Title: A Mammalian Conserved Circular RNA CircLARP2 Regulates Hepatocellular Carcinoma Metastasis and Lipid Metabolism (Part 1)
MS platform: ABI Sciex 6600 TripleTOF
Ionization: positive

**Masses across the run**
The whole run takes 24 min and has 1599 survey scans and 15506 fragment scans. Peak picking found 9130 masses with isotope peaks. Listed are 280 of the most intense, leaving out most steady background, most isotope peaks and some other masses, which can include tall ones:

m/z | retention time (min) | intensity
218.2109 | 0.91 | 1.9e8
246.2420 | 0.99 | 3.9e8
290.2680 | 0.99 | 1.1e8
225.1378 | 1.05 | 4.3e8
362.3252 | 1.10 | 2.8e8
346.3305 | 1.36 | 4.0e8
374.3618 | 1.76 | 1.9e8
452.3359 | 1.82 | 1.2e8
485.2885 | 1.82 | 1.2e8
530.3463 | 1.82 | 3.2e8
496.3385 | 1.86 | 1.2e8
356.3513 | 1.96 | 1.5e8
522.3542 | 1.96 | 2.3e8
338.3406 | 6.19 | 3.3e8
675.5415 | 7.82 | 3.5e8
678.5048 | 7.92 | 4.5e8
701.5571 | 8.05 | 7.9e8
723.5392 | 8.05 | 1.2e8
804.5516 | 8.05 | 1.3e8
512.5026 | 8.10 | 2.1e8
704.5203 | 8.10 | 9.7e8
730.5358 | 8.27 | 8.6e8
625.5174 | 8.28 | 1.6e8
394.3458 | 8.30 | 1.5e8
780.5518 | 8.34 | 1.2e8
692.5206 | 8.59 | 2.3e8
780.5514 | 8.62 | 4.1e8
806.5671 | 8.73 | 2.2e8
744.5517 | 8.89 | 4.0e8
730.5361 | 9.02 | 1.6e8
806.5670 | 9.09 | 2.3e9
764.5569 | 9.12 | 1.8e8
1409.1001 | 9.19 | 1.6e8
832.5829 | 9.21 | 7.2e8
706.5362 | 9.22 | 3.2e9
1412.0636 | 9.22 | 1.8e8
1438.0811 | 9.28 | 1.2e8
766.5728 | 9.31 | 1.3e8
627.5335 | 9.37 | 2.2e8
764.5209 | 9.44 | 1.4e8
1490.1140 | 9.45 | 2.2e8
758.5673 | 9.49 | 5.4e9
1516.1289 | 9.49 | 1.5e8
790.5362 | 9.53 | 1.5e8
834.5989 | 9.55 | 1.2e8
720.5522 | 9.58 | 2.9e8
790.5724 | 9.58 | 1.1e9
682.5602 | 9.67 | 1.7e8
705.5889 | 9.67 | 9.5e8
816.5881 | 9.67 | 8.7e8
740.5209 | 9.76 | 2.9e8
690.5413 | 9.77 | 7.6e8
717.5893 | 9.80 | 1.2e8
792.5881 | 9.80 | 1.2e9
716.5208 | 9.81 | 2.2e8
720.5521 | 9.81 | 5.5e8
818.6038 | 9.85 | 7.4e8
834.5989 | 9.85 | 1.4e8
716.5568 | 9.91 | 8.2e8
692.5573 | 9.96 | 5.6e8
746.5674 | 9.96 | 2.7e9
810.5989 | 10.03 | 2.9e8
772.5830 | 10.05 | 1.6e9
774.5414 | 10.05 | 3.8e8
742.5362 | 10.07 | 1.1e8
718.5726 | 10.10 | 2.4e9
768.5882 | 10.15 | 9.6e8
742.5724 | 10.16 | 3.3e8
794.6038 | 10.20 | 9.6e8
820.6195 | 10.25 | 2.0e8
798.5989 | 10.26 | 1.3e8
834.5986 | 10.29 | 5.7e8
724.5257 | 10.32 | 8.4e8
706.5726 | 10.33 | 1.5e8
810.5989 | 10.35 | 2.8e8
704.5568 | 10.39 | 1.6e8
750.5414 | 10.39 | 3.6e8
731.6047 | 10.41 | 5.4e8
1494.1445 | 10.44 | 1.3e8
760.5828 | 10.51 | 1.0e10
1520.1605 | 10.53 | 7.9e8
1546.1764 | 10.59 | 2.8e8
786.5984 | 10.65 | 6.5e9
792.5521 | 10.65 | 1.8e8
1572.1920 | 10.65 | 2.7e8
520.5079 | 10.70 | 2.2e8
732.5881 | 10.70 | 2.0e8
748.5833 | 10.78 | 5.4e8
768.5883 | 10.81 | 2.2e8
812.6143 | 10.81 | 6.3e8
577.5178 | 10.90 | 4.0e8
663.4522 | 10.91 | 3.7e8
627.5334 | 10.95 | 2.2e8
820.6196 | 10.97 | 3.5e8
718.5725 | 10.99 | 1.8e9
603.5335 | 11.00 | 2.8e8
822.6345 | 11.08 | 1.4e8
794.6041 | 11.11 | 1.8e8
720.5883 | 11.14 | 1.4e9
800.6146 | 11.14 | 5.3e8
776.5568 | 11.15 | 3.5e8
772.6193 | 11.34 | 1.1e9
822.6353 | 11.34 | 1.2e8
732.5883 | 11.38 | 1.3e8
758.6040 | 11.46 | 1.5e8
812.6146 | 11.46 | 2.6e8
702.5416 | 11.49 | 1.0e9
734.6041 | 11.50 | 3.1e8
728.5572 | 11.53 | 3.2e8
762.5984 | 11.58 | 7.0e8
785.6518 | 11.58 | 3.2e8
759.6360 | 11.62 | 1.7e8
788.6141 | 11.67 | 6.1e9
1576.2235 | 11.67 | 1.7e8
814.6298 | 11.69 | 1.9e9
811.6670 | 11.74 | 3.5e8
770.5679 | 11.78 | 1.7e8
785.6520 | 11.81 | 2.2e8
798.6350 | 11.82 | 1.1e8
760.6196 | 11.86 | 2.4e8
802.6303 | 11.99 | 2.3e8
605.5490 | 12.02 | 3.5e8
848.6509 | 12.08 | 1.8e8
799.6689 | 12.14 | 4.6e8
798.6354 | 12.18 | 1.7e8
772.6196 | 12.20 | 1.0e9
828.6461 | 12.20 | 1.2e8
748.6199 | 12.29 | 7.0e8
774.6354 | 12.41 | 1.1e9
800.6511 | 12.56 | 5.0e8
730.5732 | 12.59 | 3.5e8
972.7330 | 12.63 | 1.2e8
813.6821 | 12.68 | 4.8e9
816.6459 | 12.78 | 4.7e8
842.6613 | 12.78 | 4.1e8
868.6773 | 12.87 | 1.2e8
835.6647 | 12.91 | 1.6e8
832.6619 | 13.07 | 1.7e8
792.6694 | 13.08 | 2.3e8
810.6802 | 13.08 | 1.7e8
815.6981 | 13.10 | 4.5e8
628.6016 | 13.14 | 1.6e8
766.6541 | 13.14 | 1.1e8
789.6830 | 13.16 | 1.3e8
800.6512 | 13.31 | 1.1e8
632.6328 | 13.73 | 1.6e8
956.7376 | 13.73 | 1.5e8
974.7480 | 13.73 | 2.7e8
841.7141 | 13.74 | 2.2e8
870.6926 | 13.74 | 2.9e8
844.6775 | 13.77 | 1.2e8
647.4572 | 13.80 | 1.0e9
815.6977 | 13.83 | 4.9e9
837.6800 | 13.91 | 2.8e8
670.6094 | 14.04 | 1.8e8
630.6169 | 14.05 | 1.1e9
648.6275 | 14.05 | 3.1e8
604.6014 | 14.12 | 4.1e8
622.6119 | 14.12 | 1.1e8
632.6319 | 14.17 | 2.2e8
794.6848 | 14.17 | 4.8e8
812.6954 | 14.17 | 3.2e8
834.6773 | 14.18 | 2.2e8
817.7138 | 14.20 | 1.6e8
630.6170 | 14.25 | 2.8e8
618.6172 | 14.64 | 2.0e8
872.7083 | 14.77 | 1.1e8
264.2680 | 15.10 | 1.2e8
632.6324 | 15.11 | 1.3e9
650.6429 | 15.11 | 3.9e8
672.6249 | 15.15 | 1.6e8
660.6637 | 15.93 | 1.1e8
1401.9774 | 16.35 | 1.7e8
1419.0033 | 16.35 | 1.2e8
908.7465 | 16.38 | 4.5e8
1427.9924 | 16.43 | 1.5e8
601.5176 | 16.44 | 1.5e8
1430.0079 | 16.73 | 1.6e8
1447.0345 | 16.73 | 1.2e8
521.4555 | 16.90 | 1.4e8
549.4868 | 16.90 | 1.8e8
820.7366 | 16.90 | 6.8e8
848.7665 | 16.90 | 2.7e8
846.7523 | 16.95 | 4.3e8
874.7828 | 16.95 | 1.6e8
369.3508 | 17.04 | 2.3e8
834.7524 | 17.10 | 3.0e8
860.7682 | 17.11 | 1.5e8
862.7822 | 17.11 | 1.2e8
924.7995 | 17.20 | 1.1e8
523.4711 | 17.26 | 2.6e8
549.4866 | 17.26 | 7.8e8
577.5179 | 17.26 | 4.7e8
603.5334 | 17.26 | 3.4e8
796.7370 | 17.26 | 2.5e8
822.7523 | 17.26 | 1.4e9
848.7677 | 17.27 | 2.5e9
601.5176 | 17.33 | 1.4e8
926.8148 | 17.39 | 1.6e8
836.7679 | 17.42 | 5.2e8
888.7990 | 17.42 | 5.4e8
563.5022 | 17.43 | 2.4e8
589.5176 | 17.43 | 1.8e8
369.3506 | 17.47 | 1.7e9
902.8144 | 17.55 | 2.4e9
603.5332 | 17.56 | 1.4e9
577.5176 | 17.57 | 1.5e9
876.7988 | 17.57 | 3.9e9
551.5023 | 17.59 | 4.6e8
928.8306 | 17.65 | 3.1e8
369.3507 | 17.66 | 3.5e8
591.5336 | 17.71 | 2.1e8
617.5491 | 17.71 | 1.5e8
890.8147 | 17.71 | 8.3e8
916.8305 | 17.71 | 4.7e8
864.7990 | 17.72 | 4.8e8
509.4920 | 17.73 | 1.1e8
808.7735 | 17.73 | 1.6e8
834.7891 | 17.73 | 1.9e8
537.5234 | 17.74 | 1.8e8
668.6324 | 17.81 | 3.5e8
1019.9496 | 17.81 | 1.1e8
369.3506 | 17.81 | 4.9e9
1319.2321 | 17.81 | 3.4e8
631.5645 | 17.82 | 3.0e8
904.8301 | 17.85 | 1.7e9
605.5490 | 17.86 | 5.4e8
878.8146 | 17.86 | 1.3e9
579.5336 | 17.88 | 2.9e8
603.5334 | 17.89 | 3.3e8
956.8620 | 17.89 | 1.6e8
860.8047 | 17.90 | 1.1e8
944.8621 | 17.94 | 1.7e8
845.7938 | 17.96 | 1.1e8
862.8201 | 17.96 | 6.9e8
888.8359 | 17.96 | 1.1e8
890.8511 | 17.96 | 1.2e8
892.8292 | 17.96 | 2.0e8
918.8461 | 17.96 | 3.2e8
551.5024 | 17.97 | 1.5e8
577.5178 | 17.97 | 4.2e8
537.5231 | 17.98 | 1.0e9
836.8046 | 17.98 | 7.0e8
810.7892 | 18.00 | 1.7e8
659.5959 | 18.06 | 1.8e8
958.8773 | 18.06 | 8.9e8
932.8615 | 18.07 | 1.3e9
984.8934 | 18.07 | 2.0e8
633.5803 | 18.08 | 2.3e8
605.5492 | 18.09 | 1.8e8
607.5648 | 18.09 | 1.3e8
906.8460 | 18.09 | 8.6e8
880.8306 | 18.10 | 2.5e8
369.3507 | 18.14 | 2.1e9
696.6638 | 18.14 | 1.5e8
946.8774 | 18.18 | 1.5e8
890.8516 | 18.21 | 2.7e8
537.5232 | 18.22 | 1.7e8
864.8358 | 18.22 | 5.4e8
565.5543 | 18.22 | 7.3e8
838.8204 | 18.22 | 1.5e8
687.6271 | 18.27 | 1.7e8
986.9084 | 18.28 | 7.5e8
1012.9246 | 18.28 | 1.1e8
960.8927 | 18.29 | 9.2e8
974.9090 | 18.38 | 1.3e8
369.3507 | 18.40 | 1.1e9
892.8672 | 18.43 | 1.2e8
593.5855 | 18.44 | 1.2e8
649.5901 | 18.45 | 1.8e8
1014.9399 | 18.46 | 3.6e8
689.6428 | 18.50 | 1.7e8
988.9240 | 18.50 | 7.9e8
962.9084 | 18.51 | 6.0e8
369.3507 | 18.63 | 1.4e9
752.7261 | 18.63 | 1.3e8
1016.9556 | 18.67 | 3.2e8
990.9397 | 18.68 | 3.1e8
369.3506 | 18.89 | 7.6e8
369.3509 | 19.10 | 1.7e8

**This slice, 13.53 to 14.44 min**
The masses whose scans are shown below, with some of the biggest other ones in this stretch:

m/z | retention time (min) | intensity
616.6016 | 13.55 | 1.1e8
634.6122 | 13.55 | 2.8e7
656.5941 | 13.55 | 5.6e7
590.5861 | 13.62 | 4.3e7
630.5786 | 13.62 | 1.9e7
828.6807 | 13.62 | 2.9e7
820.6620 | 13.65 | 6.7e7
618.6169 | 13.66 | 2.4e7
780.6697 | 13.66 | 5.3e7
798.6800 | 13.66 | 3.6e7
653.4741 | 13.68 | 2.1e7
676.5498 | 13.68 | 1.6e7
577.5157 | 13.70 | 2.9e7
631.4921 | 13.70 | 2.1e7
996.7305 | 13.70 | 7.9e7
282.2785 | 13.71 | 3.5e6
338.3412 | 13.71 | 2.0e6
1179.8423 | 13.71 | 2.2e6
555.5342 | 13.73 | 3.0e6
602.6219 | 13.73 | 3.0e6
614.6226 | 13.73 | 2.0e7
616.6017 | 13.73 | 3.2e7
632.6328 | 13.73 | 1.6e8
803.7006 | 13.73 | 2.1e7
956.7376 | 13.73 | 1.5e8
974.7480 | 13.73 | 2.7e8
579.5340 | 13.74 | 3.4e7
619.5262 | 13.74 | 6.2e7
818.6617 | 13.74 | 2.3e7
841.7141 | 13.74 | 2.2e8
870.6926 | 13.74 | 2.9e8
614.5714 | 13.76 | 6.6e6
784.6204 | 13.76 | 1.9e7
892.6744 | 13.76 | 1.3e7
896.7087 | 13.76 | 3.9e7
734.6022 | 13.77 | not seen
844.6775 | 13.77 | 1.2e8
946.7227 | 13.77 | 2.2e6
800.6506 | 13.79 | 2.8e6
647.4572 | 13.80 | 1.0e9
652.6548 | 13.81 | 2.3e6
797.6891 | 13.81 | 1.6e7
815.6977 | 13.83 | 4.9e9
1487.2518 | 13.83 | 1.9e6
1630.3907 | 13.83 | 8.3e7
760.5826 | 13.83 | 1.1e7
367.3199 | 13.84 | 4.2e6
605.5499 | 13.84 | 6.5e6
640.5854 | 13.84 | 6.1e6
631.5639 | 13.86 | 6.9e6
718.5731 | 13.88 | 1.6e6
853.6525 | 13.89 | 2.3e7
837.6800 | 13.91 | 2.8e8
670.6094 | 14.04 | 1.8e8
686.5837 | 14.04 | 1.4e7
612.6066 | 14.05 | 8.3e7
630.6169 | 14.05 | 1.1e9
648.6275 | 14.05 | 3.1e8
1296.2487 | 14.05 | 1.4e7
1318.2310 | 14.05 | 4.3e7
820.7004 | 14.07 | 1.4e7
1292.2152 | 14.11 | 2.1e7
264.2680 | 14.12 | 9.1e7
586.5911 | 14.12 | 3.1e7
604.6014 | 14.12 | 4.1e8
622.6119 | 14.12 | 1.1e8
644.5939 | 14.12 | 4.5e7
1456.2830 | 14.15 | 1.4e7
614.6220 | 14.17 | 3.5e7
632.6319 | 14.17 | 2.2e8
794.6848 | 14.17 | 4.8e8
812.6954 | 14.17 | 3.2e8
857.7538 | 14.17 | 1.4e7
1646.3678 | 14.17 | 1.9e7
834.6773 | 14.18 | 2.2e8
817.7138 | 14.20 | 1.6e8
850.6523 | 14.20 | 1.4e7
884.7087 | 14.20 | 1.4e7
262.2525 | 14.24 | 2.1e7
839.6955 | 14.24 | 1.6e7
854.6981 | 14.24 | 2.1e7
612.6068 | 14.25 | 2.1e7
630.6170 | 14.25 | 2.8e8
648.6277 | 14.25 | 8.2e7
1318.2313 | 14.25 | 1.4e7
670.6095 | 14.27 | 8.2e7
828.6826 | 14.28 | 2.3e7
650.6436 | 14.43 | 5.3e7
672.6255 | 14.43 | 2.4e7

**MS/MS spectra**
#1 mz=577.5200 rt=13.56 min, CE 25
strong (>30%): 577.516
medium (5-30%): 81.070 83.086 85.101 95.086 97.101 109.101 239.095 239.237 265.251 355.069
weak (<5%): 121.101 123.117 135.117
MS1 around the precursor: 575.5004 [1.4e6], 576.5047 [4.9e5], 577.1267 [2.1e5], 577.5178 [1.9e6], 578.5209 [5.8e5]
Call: Low-mass fragments fit 135.117 C10H15+, 123.117 C9H15+, 121.101 C9H13+, 109.101 C8H13+, 97.101 C7H13+, 95.086 C7H11+, 85.101 C6H13+, 83.086 C6H11+, 81.070 C6H9+.

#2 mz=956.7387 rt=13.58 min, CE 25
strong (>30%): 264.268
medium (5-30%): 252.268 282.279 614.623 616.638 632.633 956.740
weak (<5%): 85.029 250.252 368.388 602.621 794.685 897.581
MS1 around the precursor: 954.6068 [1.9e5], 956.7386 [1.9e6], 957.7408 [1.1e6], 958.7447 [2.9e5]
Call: A weak lead: Hex2Cer 42:1;O2, C54H103NO13, [M+H-H2O]+.
Annotated peaks:
252.268 = C17H34N+
264.268 = C18H34N+
282.279 = C18H36NO+
614.623 = C42H80NO+
616.638 = C42H82NO+
632.633 = C42H82NO2+
956.740 = C54H102NO12+ precursor

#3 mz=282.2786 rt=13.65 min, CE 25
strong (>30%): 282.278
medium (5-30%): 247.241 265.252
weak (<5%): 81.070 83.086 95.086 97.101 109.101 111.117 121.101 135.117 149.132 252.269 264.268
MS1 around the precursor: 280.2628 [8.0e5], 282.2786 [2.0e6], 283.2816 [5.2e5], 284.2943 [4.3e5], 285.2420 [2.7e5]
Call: A weak lead: FA 18:1 amide, C18H35NO, [M+H]+.
Annotated peaks:
81.070 = C6H9+
83.086 = C6H11+
95.086 = C7H11+
97.101 = C7H13+
109.101 = C8H13+
111.117 = C8H15+
121.101 = C9H13+
135.117 = C10H15+
149.132 = C11H17+
247.241 = C18H31+
252.269 = C17H34N+
264.268 = C18H34N+
282.278 = C18H36NO+ precursor

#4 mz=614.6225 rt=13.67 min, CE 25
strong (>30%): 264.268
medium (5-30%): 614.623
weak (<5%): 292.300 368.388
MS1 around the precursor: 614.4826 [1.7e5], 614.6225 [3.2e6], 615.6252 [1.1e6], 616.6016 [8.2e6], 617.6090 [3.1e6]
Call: Appears at about the same time as scan 2, which has this ion among its fragments, so it may be a piece formed before the scan. From this scan alone: Likely the lipid Cer 42:1;O2 (C42H83NO3, [M+H-2H2O]+).
Annotated peaks:
264.268 = C18H34N+
614.623 = C42H80NO+ precursor

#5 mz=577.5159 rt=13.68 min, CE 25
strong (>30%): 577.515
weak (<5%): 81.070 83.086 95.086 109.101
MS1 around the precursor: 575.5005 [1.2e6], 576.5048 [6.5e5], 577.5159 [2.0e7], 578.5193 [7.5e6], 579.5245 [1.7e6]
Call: Ion formula probably C35H70NaO4+.
Annotated peaks:
81.070 = C6H9+
83.086 = C6H11+
95.086 = C7H11+
109.101 = C8H13+
577.515 = C35H70NaO4+ precursor

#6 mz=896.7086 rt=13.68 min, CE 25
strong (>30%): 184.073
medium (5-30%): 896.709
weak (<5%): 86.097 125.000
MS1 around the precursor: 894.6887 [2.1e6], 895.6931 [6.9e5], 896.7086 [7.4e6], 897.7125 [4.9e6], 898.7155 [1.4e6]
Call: Likely the lipid PC 44:3 (C52H98NO8P, [M+H]+).
Annotated peaks:
184.073 = C5H15NO4P+
896.709 = C52H99NO8P+ precursor

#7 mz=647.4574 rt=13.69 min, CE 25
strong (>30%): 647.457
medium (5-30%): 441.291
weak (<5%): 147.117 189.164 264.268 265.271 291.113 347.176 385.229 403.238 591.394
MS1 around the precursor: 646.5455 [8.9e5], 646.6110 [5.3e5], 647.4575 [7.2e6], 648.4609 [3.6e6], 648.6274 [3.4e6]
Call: Tentatively Irgafos 168, CC(C)(C)c1ccc(OP(Oc2ccc(C(C)(C)C)cc2C(C)(C)C)Oc2ccc(C(C)(C)C)cc2C(C)(C)C)c(C(C)(C)C)c1 or a related isomer (C42H63O3P, [M+H]+). Likely class: Benzene and substituted derivatives.
Chance of each structure for C42H63O3P [M+H]+:
Irgafos 168, CC(C)(C)c1ccc(OP(Oc2ccc(C(C)(C)C)cc2C(C)(C)C)Oc2ccc(C(C)(C)C)cc2C(C)(C)C)c(C(C)(C)C)c1 (0.31)
tris(3,5-ditert-butylphenyl) phosphite, CC(C)(C)c1cc(OP(Oc2cc(C(C)(C)C)cc(C(C)(C)C)c2)Oc2cc(C(C)(C)C)cc(C(C)(C)C)c2)cc(C(C)(C)C)c1 (0.07)
something else (0.62)
Annotated peaks:
147.117 = C11H15+
189.164 = C14H21+
347.176 = C20H28O3P+
647.457 = C42H64O3P+ precursor

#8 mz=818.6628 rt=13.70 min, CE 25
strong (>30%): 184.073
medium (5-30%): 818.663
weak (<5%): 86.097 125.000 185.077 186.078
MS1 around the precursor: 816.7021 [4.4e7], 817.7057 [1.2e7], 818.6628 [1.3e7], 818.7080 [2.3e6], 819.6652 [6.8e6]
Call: phosphatidylcholine; PC 38:0; C46H92NO8P; [M+H]+. Sum composition; the individual chains are not resolved.
Annotated peaks:
184.073 = C5H15NO4P+
818.663 = C46H93NO8P+ precursor

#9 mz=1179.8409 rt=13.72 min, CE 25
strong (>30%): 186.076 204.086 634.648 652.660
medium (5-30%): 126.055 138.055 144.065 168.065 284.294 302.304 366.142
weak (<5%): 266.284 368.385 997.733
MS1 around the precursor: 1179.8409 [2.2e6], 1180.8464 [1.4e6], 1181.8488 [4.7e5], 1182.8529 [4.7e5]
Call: Ion C62H119N2O18+, likely [M+H]+ of C62H118N2O18; structure open.
Chance of each structure for C62H118N2O18 [M+H]+:
GA2 d20:0/22:0, CCCCCCCCCCCCCCCCCCCCCC(=O)NC(COC1OC(CO)C(OC2OC(CO)C(OC3OC(CO)C(O)C(O)C3NC(C)=O)C(O)C2O)C(O)C1O)C(O)CCCCCCCCCCCCCCCCC (0.19)
GA2 d18:0/24:0, CCCCCCCCCCCCCCCCCCCCCCCC(=O)NC(COC1OC(CO)C(OC2OC(CO)C(OC3OC(CO)C(O)C(O)C3NC(C)=O)C(O)C2O)C(O)C1O)C(O)CCCCCCCCCCCCCCC (0.16)
something else (0.65)
Annotated peaks:
126.055 = C6H8NO2+
138.055 = C7H8NO2+
144.065 = C6H10NO3+
168.065 = C8H10NO3+
186.076 = C8H12NO4+
204.086 = C8H14NO5+
266.284 = C18H36N+
284.294 = C18H38NO+

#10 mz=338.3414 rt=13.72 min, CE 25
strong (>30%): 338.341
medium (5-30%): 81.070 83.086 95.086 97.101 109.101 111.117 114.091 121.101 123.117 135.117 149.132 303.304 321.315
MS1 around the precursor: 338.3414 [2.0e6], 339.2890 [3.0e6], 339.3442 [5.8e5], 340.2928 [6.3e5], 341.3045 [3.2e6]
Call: Ion formula C22H44NO+; adduct and structure open. Possibly formed in the source.
Annotated peaks:
81.070 = C6H9+
83.086 = C6H11+
95.086 = C7H11+
97.101 = C7H13+
109.101 = C8H13+
111.117 = C8H15+
114.091 = C6H12NO+
121.101 = C9H13+
123.117 = C9H15+
135.117 = C10H15+
149.132 = C11H17+
303.304 = C22H39+
321.315 = C22H41O+
338.341 = C22H44NO+ precursor

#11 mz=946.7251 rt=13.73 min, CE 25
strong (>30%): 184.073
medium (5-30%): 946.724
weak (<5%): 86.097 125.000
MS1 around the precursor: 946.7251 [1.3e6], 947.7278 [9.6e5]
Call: Ion C56H101NO8P+, likely [M+H]+ of C56H100NO8P; structure open.
Annotated peaks:
184.073 = C5H15NO4P+
946.724 = C56H101NO8P+ precursor

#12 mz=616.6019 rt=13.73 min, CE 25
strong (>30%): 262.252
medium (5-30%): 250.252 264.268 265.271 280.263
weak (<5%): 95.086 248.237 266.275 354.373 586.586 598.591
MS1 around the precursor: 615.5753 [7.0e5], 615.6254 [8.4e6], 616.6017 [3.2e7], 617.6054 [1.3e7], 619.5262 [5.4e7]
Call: A weak lead: Cer 41:2;O2, C41H79NO3, [M+H-H2O]+.
Annotated peaks:
250.252 = C17H32N+
262.252 = C18H32N+
264.268 = C18H34N+
280.263 = C18H34NO+

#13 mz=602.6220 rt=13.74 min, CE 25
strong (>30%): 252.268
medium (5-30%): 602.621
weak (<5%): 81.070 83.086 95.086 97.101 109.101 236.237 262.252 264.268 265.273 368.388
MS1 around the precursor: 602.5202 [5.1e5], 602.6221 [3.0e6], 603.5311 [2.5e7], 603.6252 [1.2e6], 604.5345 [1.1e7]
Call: Precursor ion composition C41H80NO+; no structure assigned.
Annotated peaks:
252.268 = C17H34N+
602.621 = C41H80NO+ precursor

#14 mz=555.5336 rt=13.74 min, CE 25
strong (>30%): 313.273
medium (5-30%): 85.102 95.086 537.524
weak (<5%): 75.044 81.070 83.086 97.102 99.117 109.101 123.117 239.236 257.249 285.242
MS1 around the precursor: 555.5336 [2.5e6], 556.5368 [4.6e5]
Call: Ion formula C35H71O4+; adduct and structure open.
Annotated peaks:
75.044 = C3H7O2+
83.086 = C6H11+
85.102 = C6H13+
95.086 = C7H11+
109.101 = C8H13+
257.249 = C16H33O2+
313.273 = C19H37O3+
537.524 = C35H69O3+

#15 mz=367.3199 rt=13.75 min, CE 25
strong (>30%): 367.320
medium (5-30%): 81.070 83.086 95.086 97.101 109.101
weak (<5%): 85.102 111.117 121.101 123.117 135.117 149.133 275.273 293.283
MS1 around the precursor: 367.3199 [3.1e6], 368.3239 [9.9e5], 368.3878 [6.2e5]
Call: Ion formula C23H43O3+; adduct and structure open.
Annotated peaks:
81.070 = C6H9+
83.086 = C6H11+
85.102 = C6H13+
95.086 = C7H11+
97.101 = C7H13+
109.101 = C8H13+
111.117 = C8H15+
121.101 = C9H13+
123.117 = C9H15+
135.117 = C10H15+
149.133 = C11H17+
275.273 = C20H35+
367.320 = C23H43O3+ precursor

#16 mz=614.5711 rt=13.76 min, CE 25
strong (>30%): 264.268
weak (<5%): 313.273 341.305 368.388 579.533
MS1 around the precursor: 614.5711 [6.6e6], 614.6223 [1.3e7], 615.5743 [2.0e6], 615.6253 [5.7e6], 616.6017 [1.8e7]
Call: Ion formula C37H76NO5+; adduct and structure open.
Annotated peaks:
264.268 = C18H34N+
579.533 = C37H71O4+

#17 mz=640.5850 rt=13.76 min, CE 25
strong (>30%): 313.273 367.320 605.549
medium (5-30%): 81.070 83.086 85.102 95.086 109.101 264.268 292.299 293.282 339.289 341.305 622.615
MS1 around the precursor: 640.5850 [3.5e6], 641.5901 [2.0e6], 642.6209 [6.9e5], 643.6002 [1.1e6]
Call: Lipid: DG 16:0_20:1 (C39H74O5, [M+NH4]+).
Annotated peaks:
81.070 = C6H9+
83.086 = C6H11+
85.102 = C6H13+
95.086 = C7H11+
109.101 = C8H13+
264.268 = C18H34N+
292.299 = C20H38N+
313.273 = C19H37O3+
339.289 = C21H39O3+
341.305 = C21H41O3+
367.320 = C23H43O3+
605.549 = C39H73O4+

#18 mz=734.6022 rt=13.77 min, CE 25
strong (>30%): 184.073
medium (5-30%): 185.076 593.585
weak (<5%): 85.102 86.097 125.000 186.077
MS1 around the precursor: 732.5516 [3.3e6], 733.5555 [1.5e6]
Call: Ion formula C41H85NO7P+; adduct and structure open. Likely class: Glycerophospholipids.
Annotated peaks:
184.073 = C5H15NO4P+
593.585 = C39H77O3+

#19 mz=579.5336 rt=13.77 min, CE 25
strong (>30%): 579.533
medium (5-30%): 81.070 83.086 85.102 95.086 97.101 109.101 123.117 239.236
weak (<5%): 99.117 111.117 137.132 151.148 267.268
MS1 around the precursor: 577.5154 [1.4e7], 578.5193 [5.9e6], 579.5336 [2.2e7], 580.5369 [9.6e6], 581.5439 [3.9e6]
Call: Ion formula C37H71O4+; adduct and structure open.
Annotated peaks:
81.070 = C6H9+
83.086 = C6H11+
85.102 = C6H13+
95.086 = C7H11+
97.101 = C7H13+
99.117 = C7H15+
109.101 = C8H13+
111.117 = C8H15+
123.117 = C9H15+
137.132 = C10H17+
151.148 = C11H19+
239.236 = C16H31O+
267.268 = C18H35O+
579.533 = C37H71O4+ precursor

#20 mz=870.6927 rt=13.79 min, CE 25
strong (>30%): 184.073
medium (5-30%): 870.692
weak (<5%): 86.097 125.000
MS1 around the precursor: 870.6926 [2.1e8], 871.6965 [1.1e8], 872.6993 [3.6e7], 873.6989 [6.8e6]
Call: Ion C50H97NO8P+, likely [M+H]+ of C50H96NO8P; structure open.
Annotated peaks:
184.073 = C5H15NO4P+
870.692 = C50H97NO8P+ precursor

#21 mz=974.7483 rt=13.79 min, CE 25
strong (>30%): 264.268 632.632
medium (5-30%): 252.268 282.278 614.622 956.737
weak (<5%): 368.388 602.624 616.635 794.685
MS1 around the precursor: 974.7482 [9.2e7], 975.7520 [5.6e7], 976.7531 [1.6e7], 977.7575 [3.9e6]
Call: This mass peaks at the same time as that of scan 2, and the two masses fit one molecule, C54H103NO13, as [M+H-H2O]+ there and [M+H]+ here. Lipid Hex2Cer 18:1;O2/24:0 (C54H103NO13, [M+H]+), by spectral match.
Annotated peaks:
252.268 = C17H34N+
264.268 = C18H34N+
282.278 = C18H36NO+
602.624 = C41H80NO+
614.622 = C42H80NO+
794.685 = C48H92NO7+

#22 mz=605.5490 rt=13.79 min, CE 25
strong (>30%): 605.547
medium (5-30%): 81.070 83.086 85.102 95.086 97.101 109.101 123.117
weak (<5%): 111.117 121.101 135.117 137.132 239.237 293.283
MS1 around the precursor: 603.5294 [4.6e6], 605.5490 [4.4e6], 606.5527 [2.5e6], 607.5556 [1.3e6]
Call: Ion formula C39H73O4+; adduct and structure open.
Annotated peaks:
81.070 = C6H9+
83.086 = C6H11+
85.102 = C6H13+
95.086 = C7H11+
97.101 = C7H13+
109.101 = C8H13+
111.117 = C8H15+
121.101 = C9H13+
123.117 = C9H15+
135.117 = C10H15+
137.132 = C10H17+
239.237 = C16H31O+
605.547 = C39H73O4+ precursor

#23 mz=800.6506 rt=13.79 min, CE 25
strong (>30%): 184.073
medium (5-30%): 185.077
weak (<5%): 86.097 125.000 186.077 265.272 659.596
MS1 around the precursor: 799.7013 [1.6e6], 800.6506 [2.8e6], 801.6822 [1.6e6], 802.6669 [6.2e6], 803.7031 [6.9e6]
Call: Level 3: PC O-38:2 | C46H90NO7P | [M+H]+. Sum composition; the individual chains are not resolved.
Annotated peaks:
184.073 = C5H15NO4P+

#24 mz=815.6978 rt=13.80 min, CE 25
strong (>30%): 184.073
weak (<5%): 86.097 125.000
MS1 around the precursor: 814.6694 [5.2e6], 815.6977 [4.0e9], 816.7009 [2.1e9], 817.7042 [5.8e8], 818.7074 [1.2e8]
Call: Lipid SM 42:1;O2 (C47H95N2O6P, [M+H]+); chains and positions are not fixed.
Annotated peaks:
184.073 = C5H15NO4P+

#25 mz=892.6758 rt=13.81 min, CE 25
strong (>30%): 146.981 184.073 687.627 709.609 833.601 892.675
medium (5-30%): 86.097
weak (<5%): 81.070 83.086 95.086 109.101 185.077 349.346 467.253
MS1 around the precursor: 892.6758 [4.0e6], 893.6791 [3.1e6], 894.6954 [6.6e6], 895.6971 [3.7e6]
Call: Ion C50H96NNaO8P+, likely [M+Na]+ of C50H96NO8P; structure open. Likely class: Glycerophospholipids.
Annotated peaks:
86.097 = C5H12N+
146.981 = C2H5NaO4P+
467.253 = C23H41NaO6P+
833.601 = C47H87NaO8P+
892.675 = C50H96NNaO8P+ precursor

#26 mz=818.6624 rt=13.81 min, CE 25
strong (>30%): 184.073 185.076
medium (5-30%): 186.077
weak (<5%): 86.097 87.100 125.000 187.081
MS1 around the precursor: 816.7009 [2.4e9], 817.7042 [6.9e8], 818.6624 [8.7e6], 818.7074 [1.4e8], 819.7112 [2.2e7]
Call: Ion C46H93NO8P+, likely [M+H]+ of C46H92NO8P; structure open.
Annotated peaks:
184.073 = C5H15NO4P+

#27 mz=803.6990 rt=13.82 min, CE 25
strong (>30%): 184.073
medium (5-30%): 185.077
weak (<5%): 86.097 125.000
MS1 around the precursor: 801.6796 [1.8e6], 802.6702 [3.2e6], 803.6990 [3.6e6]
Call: Ion C46H96N2O6P+, likely [M+H]+ of C46H95N2O6P; structure open. Likely class: Sphingolipids.
Annotated peaks:
184.073 = C5H15NO4P+

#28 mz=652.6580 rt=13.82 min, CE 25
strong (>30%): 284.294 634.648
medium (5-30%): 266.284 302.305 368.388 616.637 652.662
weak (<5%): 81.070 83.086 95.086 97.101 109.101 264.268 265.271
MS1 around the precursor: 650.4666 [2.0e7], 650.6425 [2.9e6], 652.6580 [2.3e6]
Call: Ion formula C42H86NO3+; adduct and structure open. Likely class: Sphingolipids.
Annotated peaks:
266.284 = C18H36N+
284.294 = C18H38NO+
302.305 = C18H40NO2+
368.388 = C24H50NO+
634.648 = C42H84NO2+
652.662 = C42H86NO3+ precursor

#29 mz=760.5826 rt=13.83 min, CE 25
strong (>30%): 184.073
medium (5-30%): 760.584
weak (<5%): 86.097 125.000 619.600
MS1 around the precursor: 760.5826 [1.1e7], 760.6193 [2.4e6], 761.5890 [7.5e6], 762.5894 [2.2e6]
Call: Ion C42H83NO8P+, likely [M+H]+ of C42H82NO8P; structure open.
Annotated peaks:
184.073 = C5H15NO4P+
760.584 = C42H83NO8P+ precursor

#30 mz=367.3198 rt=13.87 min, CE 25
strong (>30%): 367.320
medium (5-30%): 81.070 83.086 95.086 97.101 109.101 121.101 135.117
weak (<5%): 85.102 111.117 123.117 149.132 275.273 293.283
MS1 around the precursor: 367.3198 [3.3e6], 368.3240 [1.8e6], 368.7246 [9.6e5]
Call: Ion formula C23H43O3+; adduct and structure open.
Annotated peaks:
81.070 = C6H9+
83.086 = C6H11+
85.102 = C6H13+
95.086 = C7H11+
97.101 = C7H13+
109.101 = C8H13+
111.117 = C8H15+
121.101 = C9H13+
123.117 = C9H15+
135.117 = C10H15+
149.132 = C11H17+
275.273 = C20H35+
367.320 = C23H43O3+ precursor

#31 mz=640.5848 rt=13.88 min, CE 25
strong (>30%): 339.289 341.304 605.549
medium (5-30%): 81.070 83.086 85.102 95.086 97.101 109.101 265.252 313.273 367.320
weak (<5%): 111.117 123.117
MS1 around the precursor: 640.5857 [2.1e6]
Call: The fragments point to diacylglycerol: DG 18:0_18:1, C39H74O5, [M+NH4]+.
Annotated peaks:
81.070 = C6H9+
83.086 = C6H11+
85.102 = C6H13+
95.086 = C7H11+
97.101 = C7H13+
109.101 = C8H13+
265.252 = C18H33O+
339.289 = C21H39O3+
341.304 = C21H41O3+
367.320 = C23H43O3+
605.549 = C39H73O4+

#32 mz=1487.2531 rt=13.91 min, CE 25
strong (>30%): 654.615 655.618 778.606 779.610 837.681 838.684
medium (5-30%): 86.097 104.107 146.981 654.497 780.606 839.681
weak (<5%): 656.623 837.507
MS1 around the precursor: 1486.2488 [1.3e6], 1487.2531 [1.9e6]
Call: Low-mass fragments fit 104.107 C5H14NO+, 86.097 C5H12N+.

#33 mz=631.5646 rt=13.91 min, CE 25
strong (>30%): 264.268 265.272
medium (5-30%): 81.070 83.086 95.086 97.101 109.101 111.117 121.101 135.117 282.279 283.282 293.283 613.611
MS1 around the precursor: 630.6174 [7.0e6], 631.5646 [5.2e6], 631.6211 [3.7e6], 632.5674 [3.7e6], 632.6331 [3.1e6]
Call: Ion formula C41H75O4+; adduct and structure open. This scan alone may not settle the call. Some main peaks are unassigned, so the spectrum may be mixed.

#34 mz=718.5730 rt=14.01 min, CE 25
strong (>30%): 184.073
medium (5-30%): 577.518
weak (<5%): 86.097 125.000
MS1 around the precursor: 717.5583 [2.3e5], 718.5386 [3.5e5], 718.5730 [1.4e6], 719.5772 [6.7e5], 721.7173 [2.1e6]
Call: Ion C40H81NO7P+, likely [M+H]+ of C40H80NO7P; structure open. Likely class: Glycerophospholipids.
Annotated peaks:
184.073 = C5H15NO4P+
577.518 = C37H69O4+

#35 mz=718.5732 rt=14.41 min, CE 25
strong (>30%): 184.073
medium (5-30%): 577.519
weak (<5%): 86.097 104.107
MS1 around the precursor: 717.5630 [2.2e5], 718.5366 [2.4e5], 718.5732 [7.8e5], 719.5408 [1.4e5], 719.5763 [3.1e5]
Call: Ion C40H81NO7P+, likely [M+H]+ of C40H80NO7P; structure open.
Annotated peaks:
184.073 = C5H15NO4P+
577.519 = C37H69O4+

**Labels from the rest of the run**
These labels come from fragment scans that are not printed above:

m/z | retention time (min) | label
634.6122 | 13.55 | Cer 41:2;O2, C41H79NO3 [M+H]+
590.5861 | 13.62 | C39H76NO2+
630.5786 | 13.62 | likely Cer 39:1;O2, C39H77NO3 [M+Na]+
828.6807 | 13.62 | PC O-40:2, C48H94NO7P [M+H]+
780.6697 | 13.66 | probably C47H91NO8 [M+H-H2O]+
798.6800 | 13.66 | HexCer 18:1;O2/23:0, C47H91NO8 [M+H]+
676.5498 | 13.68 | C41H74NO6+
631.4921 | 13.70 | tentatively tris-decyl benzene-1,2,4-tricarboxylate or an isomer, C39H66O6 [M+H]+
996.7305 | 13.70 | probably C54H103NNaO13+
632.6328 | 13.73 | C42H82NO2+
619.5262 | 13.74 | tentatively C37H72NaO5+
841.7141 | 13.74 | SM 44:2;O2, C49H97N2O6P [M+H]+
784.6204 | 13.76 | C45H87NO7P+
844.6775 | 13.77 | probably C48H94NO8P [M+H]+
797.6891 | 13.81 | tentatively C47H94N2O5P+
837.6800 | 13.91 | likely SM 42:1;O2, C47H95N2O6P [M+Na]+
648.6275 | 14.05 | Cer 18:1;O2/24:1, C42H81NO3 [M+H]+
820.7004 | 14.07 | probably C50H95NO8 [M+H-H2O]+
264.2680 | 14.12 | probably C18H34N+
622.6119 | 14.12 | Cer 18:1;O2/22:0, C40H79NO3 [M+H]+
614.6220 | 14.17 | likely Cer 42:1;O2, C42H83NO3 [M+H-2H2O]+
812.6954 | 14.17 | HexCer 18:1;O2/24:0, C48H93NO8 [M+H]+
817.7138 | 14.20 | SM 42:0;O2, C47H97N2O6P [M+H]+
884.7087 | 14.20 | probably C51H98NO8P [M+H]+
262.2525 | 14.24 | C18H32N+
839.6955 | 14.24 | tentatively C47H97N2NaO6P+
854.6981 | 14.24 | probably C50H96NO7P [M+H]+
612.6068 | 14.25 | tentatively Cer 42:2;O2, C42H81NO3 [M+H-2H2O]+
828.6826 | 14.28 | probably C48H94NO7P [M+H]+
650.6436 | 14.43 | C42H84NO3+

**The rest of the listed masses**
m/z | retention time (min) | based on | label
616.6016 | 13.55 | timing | probably [M+H-H2O]+ of the molecule that gives 634.6122 (Cer 41:2;O2)
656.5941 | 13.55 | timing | probably [M+Na]+ of the molecule that gives 634.6122 (Cer 41:2;O2)
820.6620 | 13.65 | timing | probably [M+Na]+ of the molecule that gives 798.6800 (HexCer 18:1;O2/23:0)
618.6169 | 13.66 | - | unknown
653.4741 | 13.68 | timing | probably [M+Na]+ of the molecule that gives 631.4921 (tentatively tris-decyl benzene-1,2,4-tricarboxylate or an isomer)
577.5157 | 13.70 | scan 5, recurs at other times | tentatively C35H70NaO4+ (perhaps background, or a peak's tail)
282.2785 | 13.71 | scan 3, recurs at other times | tentatively FA 18:1 amide, C18H35NO [M+H]+, usually a lab contaminant (perhaps background, or a peak's tail)
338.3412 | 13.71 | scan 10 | C22H44NO+
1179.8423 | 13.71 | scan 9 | probably C62H118N2O18 [M+H]+
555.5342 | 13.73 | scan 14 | C35H71O4+
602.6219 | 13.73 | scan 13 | C41H80NO+
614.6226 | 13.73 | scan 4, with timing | likely Cer 42:1;O2, C42H83NO3 [M+H-2H2O]+, though it may just be an in-source fragment of the molecule that gives 974.7480 (putatively Hex2Cer 18:1;O2/24:0)
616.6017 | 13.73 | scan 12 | tentatively Cer 41:2;O2, C41H79NO3 [M+H-H2O]+
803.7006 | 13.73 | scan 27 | probably C46H95N2O6P [M+H]+
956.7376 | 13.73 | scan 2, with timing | probably [M+H-H2O]+ of the molecule that gives 974.7480 (putatively Hex2Cer 18:1;O2/24:0)
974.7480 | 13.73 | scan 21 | putatively Hex2Cer 18:1;O2/24:0, C54H103NO13 [M+H]+
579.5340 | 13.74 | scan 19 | C37H71O4+
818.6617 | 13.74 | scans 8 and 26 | PC 38:0, C46H92NO8P [M+H]+
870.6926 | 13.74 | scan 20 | probably C50H96NO8P [M+H]+
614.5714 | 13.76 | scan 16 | C37H76NO5+
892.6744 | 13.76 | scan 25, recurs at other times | probably C50H96NO8P [M+Na]+ (perhaps background, or a peak's tail)
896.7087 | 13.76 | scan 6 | likely PC 44:3, C52H98NO8P [M+H]+
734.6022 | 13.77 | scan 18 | C41H85NO7P+ (not in the survey scan, so doubtful)
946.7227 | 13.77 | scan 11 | probably C56H100NO8P [M+H]+
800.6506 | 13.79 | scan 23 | PC O-38:2, C46H90NO7P [M+H]+
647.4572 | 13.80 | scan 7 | tentatively Irgafos 168 or an isomer, C42H63O3P [M+H]+, usually a lab contaminant
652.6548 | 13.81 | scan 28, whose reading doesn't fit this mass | unknown
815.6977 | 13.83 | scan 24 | SM 42:1;O2, C47H95N2O6P [M+H]+
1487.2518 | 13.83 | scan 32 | unknown
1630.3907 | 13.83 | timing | probably [2M+H]+ of the molecule that gives 815.6977 (SM 42:1;O2)
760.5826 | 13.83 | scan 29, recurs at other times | probably C42H82NO8P [M+H]+ (perhaps background, or a peak's tail)
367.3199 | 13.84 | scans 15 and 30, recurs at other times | C23H43O3+ (perhaps background, or a peak's tail)
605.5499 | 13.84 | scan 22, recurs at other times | C39H73O4+ (perhaps background, or a peak's tail)
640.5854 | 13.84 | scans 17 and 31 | DG 16:0_20:1, C39H74O5 [M+NH4]+
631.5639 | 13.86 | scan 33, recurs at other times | probably C41H75O4+ (the spectrum may be mixed) (perhaps background, or a peak's tail)
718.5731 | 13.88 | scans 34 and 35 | probably C40H80NO7P [M+H]+
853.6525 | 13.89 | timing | probably [M+K]+ of the molecule that gives 837.6800 (likely SM 42:1;O2)
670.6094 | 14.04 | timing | probably [M+Na]+ of the molecule that gives 648.6275 (Cer 18:1;O2/24:1)
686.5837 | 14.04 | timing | probably [M+K]+ of the molecule that gives 648.6275 (Cer 18:1;O2/24:1)
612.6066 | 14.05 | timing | probably [M+H-2H2O]+ of the molecule that gives 648.6275 (Cer 18:1;O2/24:1)
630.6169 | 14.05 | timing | probably [M+H-H2O]+ of the molecule that gives 648.6275 (Cer 18:1;O2/24:1)
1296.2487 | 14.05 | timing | probably [2M+H]+ of the molecule that gives 648.6275 (Cer 18:1;O2/24:1)
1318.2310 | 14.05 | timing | probably [2M+Na]+ of the molecule that gives 648.6275 (Cer 18:1;O2/24:1)
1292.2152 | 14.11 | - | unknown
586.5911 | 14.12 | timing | probably [M+H-2H2O]+ of the molecule that gives 622.6119 (Cer 18:1;O2/22:0)
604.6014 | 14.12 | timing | probably [M+H-H2O]+ of the molecule that gives 622.6119 (Cer 18:1;O2/22:0)
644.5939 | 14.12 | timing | probably [M+Na]+ of the molecule that gives 622.6119 (Cer 18:1;O2/22:0)
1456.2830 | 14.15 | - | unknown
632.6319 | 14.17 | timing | probably [M+H-H2O]+ of the molecule that gives 614.6220 (likely Cer 42:1;O2)
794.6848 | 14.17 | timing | probably [M+H-H2O]+ of the molecule that gives 812.6954 (HexCer 18:1;O2/24:0)
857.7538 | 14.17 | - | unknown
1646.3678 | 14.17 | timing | probably [2M+Na]+ of the molecule that gives 812.6954 (HexCer 18:1;O2/24:0)
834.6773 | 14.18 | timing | probably [M+Na]+ of the molecule that gives 812.6954 (HexCer 18:1;O2/24:0)
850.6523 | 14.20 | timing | probably [M+K]+ of the molecule that gives 812.6954 (HexCer 18:1;O2/24:0)
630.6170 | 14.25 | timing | probably [M+H-H2O]+ of the molecule that gives 612.6068 (tentatively Cer 42:2;O2)
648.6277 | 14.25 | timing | probably [M+H]+ of the molecule that gives 612.6068 (tentatively Cer 42:2;O2)
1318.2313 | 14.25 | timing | probably [2M+Na]+ of the molecule that gives 612.6068 (tentatively Cer 42:2;O2)
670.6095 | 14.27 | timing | probably [M+Na]+ of the molecule that gives 612.6068 (tentatively Cer 42:2;O2)
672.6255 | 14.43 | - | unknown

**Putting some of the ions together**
- At 13.55 min, 3 masses probably come from one molecule, Cer 41:2;O2 (C41H79NO3): 634.6122 [M+H]+, 656.5941 [M+Na]+ and 616.6016 [M+H-H2O]+.
- At 13.66 min, 2 masses probably come from one molecule, HexCer 18:1;O2/23:0 (C47H91NO8): 798.6800 [M+H]+ and 820.6620 [M+Na]+.
- At 13.70 min, 2 masses probably come from one molecule, tentatively tris-decyl benzene-1,2,4-tricarboxylate or an isomer (C39H66O6): 631.4921 [M+H]+ and 653.4741 [M+Na]+.
- At 13.73 min, 2 masses probably come from one molecule, putatively Hex2Cer 18:1;O2/24:0 (C54H103NO13): 974.7480 [M+H]+ and 956.7376 [M+H-H2O]+.
- At 13.83 min, 2 masses probably come from one molecule, SM 42:1;O2 (C47H95N2O6P): 815.6977 [M+H]+ and 1630.3907 [2M+H]+.
- At 13.91 min, 2 masses probably come from one molecule, likely SM 42:1;O2 (C47H95N2O6P): 837.6800 [M+Na]+ and 853.6525 [M+K]+.
- At 14.05 min, 7 masses probably come from one molecule, Cer 18:1;O2/24:1 (C42H81NO3): 648.6275 [M+H]+, 670.6094 [M+Na]+, 686.5837 [M+K]+, 630.6169 [M+H-H2O]+, 612.6066 [M+H-2H2O]+, 1296.2487 [2M+H]+ and 1318.2310 [2M+Na]+.
- At 14.12 min, 4 masses probably come from one molecule, Cer 18:1;O2/22:0 (C40H79NO3): 622.6119 [M+H]+, 644.5939 [M+Na]+, 604.6014 [M+H-H2O]+ and 586.5911 [M+H-2H2O]+.
- At 14.17 min, 5 masses probably come from one molecule, HexCer 18:1;O2/24:0 (C48H93NO8): 812.6954 [M+H]+, 834.6773 [M+Na]+, 850.6523 [M+K]+, 794.6848 [M+H-H2O]+ and 1646.3678 [2M+Na]+.
- At 14.17 min, 2 masses probably come from one molecule, likely Cer 42:1;O2 (C42H83NO3): 614.6220 [M+H-2H2O]+ and 632.6319 [M+H-H2O]+.
- At 14.25 min, 5 masses probably come from one molecule, tentatively Cer 42:2;O2 (C42H81NO3): 612.6068 [M+H-2H2O]+, 648.6277 [M+H]+, 670.6095 [M+Na]+, 630.6170 [M+H-H2O]+ and 1318.2313 [2M+Na]+.